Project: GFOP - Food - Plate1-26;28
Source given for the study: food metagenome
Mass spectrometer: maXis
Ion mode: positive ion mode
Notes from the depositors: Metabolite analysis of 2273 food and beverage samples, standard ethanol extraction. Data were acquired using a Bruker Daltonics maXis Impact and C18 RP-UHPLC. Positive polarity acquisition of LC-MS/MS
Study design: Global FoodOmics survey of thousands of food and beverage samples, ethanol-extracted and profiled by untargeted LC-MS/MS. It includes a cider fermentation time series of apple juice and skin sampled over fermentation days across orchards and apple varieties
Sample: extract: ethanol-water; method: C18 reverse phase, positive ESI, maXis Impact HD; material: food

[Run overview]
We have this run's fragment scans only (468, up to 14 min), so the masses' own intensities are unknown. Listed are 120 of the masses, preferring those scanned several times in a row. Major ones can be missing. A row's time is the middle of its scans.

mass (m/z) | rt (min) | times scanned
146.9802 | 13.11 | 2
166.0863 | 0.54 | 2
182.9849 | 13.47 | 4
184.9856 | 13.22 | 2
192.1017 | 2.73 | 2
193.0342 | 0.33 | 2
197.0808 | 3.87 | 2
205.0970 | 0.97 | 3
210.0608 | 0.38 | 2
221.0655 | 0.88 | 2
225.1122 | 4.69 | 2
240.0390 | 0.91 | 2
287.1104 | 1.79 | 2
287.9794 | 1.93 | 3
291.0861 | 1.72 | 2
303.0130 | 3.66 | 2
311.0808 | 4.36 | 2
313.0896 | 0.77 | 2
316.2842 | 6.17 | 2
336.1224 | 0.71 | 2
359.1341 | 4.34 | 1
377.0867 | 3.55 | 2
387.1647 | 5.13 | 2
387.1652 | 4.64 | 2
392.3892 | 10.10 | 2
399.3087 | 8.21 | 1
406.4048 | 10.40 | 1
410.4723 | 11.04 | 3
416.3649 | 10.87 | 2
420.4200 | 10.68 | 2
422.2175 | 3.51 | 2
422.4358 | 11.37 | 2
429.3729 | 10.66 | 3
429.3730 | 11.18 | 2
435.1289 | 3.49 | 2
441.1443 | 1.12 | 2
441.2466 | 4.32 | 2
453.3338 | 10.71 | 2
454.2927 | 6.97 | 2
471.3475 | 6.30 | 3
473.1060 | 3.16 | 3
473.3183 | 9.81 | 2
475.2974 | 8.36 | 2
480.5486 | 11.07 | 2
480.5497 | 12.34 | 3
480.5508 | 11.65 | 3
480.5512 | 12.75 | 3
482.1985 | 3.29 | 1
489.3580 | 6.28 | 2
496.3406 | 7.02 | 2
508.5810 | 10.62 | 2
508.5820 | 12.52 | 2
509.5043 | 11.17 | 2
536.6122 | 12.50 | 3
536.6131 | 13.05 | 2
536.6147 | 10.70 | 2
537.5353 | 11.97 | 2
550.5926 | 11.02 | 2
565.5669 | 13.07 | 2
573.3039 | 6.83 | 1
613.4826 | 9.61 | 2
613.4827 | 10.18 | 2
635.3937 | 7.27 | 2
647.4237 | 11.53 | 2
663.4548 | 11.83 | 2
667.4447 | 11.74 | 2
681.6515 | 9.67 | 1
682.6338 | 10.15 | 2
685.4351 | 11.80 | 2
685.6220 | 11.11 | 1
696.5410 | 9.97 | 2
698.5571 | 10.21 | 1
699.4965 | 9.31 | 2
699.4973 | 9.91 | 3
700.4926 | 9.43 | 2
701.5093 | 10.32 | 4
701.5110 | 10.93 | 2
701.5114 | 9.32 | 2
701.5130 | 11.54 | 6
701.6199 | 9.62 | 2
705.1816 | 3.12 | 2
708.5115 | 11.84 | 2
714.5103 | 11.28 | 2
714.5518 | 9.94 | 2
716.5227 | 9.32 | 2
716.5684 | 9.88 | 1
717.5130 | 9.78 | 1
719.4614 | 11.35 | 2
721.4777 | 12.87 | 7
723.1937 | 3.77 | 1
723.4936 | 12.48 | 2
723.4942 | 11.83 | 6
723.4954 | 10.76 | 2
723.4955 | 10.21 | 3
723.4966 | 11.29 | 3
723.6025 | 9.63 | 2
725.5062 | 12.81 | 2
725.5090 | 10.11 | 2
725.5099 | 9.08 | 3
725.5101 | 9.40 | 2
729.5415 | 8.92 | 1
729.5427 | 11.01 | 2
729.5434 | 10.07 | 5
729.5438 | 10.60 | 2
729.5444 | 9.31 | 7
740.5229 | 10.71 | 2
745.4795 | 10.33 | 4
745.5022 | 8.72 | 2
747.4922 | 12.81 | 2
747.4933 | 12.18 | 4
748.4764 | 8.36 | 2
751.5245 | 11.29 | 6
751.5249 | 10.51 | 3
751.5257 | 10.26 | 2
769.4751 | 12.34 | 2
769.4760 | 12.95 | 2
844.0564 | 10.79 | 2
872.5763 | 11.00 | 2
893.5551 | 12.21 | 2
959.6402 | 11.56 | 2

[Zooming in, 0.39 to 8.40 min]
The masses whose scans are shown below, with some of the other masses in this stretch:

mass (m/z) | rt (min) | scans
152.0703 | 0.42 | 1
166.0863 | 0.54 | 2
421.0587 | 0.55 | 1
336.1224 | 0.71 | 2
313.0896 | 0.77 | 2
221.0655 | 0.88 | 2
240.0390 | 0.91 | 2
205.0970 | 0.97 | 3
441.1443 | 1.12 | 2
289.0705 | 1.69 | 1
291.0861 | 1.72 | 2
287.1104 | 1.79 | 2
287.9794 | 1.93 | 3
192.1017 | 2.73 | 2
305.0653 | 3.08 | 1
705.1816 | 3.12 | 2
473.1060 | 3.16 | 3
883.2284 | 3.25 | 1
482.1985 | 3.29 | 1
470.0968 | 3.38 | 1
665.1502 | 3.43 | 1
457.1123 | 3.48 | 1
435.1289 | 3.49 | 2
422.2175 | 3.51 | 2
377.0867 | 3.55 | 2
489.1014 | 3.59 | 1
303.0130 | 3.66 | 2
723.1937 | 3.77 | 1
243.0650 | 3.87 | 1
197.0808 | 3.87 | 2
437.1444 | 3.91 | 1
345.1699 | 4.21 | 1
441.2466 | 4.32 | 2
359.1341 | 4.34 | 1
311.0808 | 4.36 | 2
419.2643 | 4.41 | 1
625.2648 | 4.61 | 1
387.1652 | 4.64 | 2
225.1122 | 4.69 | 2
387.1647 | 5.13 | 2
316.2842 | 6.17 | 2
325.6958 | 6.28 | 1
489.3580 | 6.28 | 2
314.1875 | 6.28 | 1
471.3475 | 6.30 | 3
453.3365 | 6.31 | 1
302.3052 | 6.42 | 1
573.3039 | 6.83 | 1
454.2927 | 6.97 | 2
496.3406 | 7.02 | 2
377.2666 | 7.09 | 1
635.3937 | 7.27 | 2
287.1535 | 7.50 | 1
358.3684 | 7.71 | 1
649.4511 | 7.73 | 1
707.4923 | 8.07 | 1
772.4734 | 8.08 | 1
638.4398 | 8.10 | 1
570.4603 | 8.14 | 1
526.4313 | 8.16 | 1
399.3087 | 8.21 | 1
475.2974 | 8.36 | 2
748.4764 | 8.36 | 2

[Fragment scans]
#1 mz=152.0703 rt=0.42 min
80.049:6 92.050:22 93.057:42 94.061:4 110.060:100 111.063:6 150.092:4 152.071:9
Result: [M+H]+ of C8H9NO2: Acetaminophen, CC(=O)Nc1ccc(O)cc1. Confidence 0.91.
Ranked candidates for C8H9NO2 [M+H]+: Acetaminophen, CC(=O)Nc1ccc(O)cc1: 0.91; other: 0.09
Peaks: m/z 152.071 C8H10NO2+ (precursor); m/z 110.060 C6H8NO+; m/z 93.057 C6H7N+•; m/z 92.050 C6H6N+; m/z 80.049 C5H6N+

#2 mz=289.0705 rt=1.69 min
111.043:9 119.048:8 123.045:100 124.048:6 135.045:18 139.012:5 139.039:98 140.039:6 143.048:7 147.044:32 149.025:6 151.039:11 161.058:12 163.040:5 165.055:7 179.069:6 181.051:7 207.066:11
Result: C15H13O6+; most likely C15H12O6 as [M+H]+. No structure assigned. Confidence 0.79. Likely class: Flavonoids.
Ranked candidates: O=C1C=CC(C2Oc3cc(O)cc(O)c3CC2O)=CC1=O as [M+H]+: 0.18; Epigallocatechin, Oc1cc(O)c2c(c1)OC(c1cc(O)c(O)c(O)c1)C(O)C2 as [M+H-H2O]+: 0.05; Oc1ccc2c(c1)OC1c3c(O)cc(O)cc3OC2C1O as [M+H]+: 0.03; other: 0.74
Peaks: m/z 207.066 C11H11O4+; m/z 165.055 C9H9O3+; m/z 163.040 C9H7O3+; m/z 151.039 C8H7O3+; m/z 147.044 C9H7O2+; m/z 139.039 C7H7O3+; m/z 135.045 C8H7O2+; m/z 123.045 C7H7O2+

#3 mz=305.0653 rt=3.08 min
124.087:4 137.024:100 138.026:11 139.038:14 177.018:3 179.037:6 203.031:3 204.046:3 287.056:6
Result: C15H13O7+; most likely C15H12O7 as [M+H]+. No structure assigned. This scan alone may not settle the call. Confidence 0.84.
Peaks: m/z 139.038 C7H7O3+; m/z 137.024 C7H5O3+

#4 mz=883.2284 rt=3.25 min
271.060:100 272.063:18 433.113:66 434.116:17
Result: Best ion formula, uncertain: C42H43O21+. Confidence 0.77.
Peaks: m/z 433.113 C21H21O10+; m/z 271.060 C15H11O5+

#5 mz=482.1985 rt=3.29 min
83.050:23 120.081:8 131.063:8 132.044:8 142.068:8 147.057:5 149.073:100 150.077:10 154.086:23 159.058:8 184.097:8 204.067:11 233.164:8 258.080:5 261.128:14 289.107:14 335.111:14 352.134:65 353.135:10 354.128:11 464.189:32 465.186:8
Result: C19H36N3O7S2+; most likely C19H35N3O7S2 as [M+H]+. No structure assigned. Confidence 0.85. Likely class: Carboxylic acids and derivatives.
Peaks: m/z 464.189 C19H34N3O6S2+; m/z 352.134 C16H22N3O4S+; m/z 289.107 C8H21N2O7S+; m/z 258.080 C11H16NO4S+; m/z 233.164 C14H21N2O+; m/z 184.097 C9H14NO3+; m/z 159.058 C6H11N2OS+; m/z 154.086 C8H12NO2+; m/z 142.068 C7H12NS+; m/z 132.044 C8H6NO+; m/z 131.063 C5H11N2S+; m/z 120.081 C8H10N+; m/z 83.050 C5H7O+

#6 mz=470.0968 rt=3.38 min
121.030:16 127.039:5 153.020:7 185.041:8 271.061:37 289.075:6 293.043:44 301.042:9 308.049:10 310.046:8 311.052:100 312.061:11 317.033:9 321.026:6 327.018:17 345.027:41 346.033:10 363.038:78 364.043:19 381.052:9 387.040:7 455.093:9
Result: Fragments with one fitting formula: 127.039 C6H7O3+.

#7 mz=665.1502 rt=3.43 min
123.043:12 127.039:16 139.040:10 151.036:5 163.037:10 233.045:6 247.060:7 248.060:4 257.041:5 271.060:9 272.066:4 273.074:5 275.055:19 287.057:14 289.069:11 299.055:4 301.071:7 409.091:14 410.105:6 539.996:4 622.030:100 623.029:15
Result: The ion is C33H29O15+. This scan alone may not settle the call. Some main peaks are unassigned, so the spectrum may be mixed.

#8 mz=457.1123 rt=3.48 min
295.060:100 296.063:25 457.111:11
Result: Best ion formula, uncertain: C21H22NaO10+. This ion alone may not settle the call. Confidence 0.89.
Peaks: m/z 457.111 C21H22NaO10+ (precursor); m/z 295.060 C17H11O5+

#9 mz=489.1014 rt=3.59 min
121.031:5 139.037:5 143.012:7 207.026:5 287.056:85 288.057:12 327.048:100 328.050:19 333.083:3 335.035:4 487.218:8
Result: Losses from the precursor: C6H10O5 to 327.048. Formula candidates: C28H17N4O3S+, score 0.11.

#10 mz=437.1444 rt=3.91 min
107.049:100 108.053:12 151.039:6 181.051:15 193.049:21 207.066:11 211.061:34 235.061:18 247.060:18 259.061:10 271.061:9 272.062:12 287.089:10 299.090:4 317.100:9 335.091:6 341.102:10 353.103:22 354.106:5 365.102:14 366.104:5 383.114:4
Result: [M+H]+ of C21H24O10; probably Nothofagin, O=C(CCc1ccc(O)cc1)c1c(O)cc(O)c(C2OC(CO)C(O)C(O)C2O)c1O or a near isomer. Confidence 0.71. Likely class: Linear 1,3-diarylpropanoids.
Ranked candidates for C21H24O10 [M+H]+: Nothofagin, O=C(CCc1ccc(O)cc1)c1c(O)cc(O)c(C2OC(CO)C(O)C(O)C2O)c1O: 0.45; Phloridzin, O=C(CCc1ccc(O)cc1)c1c(O)cc(O)cc1OC1OC(CO)C(O)C(O)C1O: 0.03; other: 0.52
Peaks: m/z 383.114 C21H19O7+; m/z 365.102 C21H17O6+; m/z 353.103 C20H17O6+; m/z 341.102 C19H17O6+; m/z 335.091 C20H15O5+; m/z 271.061 C15H11O5+; m/z 259.061 C14H11O5+; m/z 247.060 C13H11O5+; m/z 235.061 C12H11O5+; m/z 207.066 C11H11O4+; m/z 193.049 C10H9O4+; m/z 181.051 C9H9O4+; m/z 151.039 C8H7O3+; m/z 107.049 C7H7O+

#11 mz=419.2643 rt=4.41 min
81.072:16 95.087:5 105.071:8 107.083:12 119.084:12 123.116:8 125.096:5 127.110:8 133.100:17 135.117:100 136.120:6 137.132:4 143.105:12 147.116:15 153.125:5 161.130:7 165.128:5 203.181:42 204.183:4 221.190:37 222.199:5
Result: C21H39O8+; most likely C21H38O8 as [M+H]+. No structure assigned. This ion alone may not settle the call. Confidence 0.77.
Peaks: m/z 221.190 C15H25O+; m/z 203.181 C15H23+; m/z 165.128 C11H17O+; m/z 147.116 C11H15+; m/z 137.132 C10H17+; m/z 135.117 C10H15+; m/z 125.096 C8H13O+

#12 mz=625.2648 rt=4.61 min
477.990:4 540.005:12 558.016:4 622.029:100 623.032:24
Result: Best ion formula, uncertain: C33H38N4NaO7+. This ion alone may not settle the call. Some main peaks are unassigned, so the spectrum may be mixed.

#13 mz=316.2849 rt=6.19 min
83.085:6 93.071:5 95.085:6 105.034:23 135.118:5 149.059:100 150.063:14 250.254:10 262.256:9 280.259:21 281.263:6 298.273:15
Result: Best ion formula, uncertain: C18H38NO3+. This scan alone may not settle the call.

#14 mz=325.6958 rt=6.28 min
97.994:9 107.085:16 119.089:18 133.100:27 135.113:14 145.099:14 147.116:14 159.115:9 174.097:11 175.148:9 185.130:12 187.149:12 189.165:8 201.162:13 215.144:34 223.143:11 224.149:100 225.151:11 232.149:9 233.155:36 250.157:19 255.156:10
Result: Unknown.

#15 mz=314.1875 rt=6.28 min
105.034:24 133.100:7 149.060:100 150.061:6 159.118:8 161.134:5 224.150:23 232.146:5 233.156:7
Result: Formula candidates: C16H29NO3P+, score 0.09.

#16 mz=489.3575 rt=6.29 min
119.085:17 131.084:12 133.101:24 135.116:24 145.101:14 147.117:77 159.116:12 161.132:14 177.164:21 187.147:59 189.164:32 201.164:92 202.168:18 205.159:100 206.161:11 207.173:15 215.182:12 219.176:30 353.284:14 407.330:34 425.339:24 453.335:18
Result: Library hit: euscaphic acid; C30H48O5; [M+H]+; CC1CCC2(C(=O)O)CCC3(C)C(=CCC4C5(C)CC(O)C(O)C(C)(C)C5CCC43C)C2C1(C)O. Compound class: Prenol lipids.
Peaks: m/z 407.330 C29H43O+; m/z 205.159 C14H21O+; m/z 201.164 C15H21+; m/z 189.164 C14H21+; m/z 187.147 C14H19+; m/z 177.164 C13H21+; m/z 161.132 C12H17+; m/z 159.116 C12H15+; m/z 147.117 C11H15+; m/z 145.101 C11H13+; m/z 135.116 C10H15+; m/z 133.101 C10H13+; m/z 119.085 C9H11+

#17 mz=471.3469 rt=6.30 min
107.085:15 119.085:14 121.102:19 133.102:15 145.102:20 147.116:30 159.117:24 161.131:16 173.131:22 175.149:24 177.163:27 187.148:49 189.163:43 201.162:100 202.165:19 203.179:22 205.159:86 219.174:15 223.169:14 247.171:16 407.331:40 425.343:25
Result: Elutes with scan 16, and together they fit one molecule, C30H48O5, as [M+H]+ there and [M+H-H2O]+ here. The ion is then C30H47O4+.
Peaks: m/z 425.343 C29H45O2+; m/z 407.331 C29H43O+; m/z 223.169 C14H23O2+; m/z 219.174 C15H23O+; m/z 205.159 C14H21O+; m/z 203.179 C15H23+; m/z 189.163 C14H21+; m/z 187.148 C14H19+; m/z 175.149 C13H19+; m/z 159.117 C12H15+; m/z 145.102 C11H13+; m/z 133.102 C10H13+; m/z 119.085 C9H11+; m/z 107.085 C8H11+

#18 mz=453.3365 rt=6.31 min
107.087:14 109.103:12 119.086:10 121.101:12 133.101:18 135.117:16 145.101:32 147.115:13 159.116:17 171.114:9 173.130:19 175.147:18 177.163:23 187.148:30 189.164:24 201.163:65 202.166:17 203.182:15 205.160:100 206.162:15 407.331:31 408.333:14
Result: Appears at about the same time as scan 16, and together they fit one molecule, C30H48O5, as [M+H]+ there and [M+H-2H2O]+ here. Without that clue: Tentatively C=C(C)C1CCC2(C(=O)O)CCC3(C)C(CCC4C5(C)CCC(=O)C(C)(C)C5C(O)CC43C)C12 or a related isomer (C30H46O4, [M+H-H2O]+). Confidence 0.53. Likely class: Prenol lipids.
Ranked candidates: C=C(C)C1CCC2(C(=O)O)CCC3(C)C(CCC4C5(C)CCC(=O)C(C)(C)C5C(O)CC43C)C12 as [M+H-H2O]+: 0.33; CC(C)C1C2CC3(CCC4(C)C(=CCC5C6(C)CCC(=O)C(C)(C)C6CCC54C)C13)C(=O)O2 as [M+H]+: 0.04; other: 0.63
Peaks: m/z 407.331 C29H43O+; m/z 205.160 C14H21O+; m/z 201.163 C15H21+; m/z 189.164 C14H21+; m/z 187.148 C14H19+; m/z 175.147 C13H19+; m/z 159.116 C12H15+; m/z 145.101 C11H13+; m/z 135.117 C10H15+; m/z 133.101 C10H13+; m/z 121.101 C9H13+; m/z 119.086 C9H11+; m/z 107.087 C8H11+

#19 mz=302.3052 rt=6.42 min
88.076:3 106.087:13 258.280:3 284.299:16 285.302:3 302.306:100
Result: The ion is C18H40NO2+. Confidence 1.00.
Peaks: m/z 302.306 C18H40NO2+ (precursor); m/z 258.280 C16H36NO+

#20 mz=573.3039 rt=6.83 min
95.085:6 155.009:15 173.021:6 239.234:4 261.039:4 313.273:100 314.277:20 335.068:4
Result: Likely the lipid LPI 16:0 (C25H49O12P, [M+H]+). Confidence 0.90.
Peaks: m/z 313.273 C19H37O3+; m/z 261.039 C13H9O6+; m/z 173.021 C3H10O6P+; m/z 95.085 C7H11+

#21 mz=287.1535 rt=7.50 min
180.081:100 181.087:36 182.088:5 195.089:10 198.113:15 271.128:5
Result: Best ion formula, uncertain: C20H19N2+. This scan alone may not settle the call. Confidence 0.69.
Peaks: m/z 180.081 C13H10N+

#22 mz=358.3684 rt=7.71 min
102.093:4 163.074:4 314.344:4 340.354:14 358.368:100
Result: The ion is C22H48NO2+. This scan alone may not settle the call.

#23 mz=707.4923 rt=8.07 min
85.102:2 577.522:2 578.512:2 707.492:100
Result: Best ion formula, uncertain: C35H72NaO12+. This ion alone may not settle the call.

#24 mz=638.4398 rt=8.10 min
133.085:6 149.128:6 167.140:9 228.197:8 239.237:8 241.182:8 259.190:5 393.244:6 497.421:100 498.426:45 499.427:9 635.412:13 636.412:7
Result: The ion is C32H65NO9P+. Confidence 1.00. Likely class: Glycerophospholipids.
Peaks: m/z 497.421 C30H57O5+; m/z 239.237 C16H31O+; m/z 228.197 C13H26NO2+

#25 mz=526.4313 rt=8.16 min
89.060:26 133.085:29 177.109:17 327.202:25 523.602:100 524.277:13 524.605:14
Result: The ion is C27H60NO8+. This scan alone may not settle the call.

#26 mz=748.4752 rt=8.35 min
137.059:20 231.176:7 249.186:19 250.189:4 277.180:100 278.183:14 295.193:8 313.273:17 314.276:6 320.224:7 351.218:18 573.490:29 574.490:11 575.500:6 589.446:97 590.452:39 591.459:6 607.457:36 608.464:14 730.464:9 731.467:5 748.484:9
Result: Best ion formula, uncertain: C38H71NO11P+.
Peaks: m/z 748.484 C38H71NO11P+ (precursor); m/z 730.464 C38H69NO10P+; m/z 608.464 C32H67NO7P+; m/z 607.457 C36H63O7+; m/z 589.446 C36H61O6+; m/z 573.490 C37H65O4+; m/z 351.218 C20H31O5+; m/z 313.273 C19H37O3+; m/z 277.180 C17H25O3+; m/z 137.059 C8H9O2+

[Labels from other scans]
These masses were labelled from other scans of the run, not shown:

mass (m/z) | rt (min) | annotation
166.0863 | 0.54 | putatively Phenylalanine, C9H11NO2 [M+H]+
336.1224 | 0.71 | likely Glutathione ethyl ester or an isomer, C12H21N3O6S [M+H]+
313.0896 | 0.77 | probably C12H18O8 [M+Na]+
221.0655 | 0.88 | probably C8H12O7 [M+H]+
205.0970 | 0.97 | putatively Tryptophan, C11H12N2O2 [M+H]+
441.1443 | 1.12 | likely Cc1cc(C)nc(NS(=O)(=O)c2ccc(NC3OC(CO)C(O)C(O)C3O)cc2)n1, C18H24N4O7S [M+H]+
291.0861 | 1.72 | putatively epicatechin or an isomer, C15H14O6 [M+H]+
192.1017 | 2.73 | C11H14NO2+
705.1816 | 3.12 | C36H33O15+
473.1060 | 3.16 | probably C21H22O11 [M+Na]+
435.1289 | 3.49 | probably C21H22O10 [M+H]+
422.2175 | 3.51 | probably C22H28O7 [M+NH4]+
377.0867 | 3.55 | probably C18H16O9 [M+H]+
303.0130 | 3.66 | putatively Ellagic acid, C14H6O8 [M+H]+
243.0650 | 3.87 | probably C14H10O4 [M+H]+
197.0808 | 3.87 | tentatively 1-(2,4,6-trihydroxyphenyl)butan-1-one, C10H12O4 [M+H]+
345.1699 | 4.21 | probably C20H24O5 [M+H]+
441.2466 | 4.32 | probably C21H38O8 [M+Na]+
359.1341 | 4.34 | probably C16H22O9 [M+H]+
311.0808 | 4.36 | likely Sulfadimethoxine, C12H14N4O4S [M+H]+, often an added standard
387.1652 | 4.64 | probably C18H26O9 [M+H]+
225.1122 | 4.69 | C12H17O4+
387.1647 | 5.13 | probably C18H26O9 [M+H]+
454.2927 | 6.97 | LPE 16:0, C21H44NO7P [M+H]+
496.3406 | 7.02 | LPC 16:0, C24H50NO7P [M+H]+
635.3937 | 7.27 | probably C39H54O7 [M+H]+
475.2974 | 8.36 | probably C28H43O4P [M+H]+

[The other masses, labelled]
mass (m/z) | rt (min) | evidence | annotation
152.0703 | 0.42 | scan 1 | Acetaminophen, C8H9NO2 [M+H]+
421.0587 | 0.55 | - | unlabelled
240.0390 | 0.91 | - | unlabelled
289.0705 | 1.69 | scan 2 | probably C15H12O6 [M+H]+
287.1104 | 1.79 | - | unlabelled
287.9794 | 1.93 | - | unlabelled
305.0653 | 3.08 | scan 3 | probably C15H12O7 [M+H]+
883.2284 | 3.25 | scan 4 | tentatively C42H43O21+
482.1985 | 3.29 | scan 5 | probably C19H35N3O7S2 [M+H]+
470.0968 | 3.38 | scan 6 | unlabelled
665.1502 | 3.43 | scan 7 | probably C33H29O15+ (the spectrum may be mixed)
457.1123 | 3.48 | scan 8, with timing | probably [M+Na]+ of the molecule that gives 435.1289 (C21H22O10)
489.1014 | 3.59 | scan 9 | unlabelled
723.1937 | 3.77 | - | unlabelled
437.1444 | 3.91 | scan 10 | likely Nothofagin or an isomer, C21H24O10 [M+H]+
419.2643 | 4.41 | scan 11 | probably C21H38O8 [M+H]+
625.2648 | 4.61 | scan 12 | tentatively C33H38N4NaO7+ (the spectrum may be mixed)
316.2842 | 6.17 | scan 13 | tentatively C18H38NO3+
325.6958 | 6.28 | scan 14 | unlabelled
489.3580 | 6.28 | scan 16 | putatively euscaphic acid, C30H48O5 [M+H]+
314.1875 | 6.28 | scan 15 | unlabelled
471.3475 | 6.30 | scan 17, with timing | probably [M+H-H2O]+ of the molecule that gives 489.3580 (putatively euscaphic acid)
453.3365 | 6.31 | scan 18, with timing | tentatively C=C(C)C1CCC2(C(=O)O)CCC3(C)C(CCC4C5(C)CCC(=O)C(C)(C)C5C(O)CC43C)C12 or an isomer, C30H46O4 [M+H-H2O]+, though it may just be [M+H-2H2O]+ of the molecule that gives 489.3580 (putatively euscaphic acid)
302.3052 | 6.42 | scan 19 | C18H40NO2+
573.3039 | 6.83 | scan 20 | likely LPI 16:0, C25H49O12P [M+H]+
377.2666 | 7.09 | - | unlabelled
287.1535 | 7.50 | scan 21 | tentatively C20H19N2+
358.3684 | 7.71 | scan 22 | probably C22H48NO2+
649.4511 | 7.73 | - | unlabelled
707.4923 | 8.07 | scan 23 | tentatively C35H72NaO12+
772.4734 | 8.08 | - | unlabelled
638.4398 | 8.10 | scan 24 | C32H65NO9P+
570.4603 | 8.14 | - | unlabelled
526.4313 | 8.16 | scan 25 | probably C27H60NO8+
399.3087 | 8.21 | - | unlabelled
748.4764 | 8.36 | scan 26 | tentatively C38H71NO11P+

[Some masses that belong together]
- At 3.49 min, 2 masses probably come from one molecule, C21H22O10: 435.1289 [M+H]+ and 457.1123 [M+Na]+.
- At 6.28 min, 2 masses probably come from one molecule, putatively euscaphic acid (C30H48O5): 489.3580 [M+H]+ and 471.3475 [M+H-H2O]+.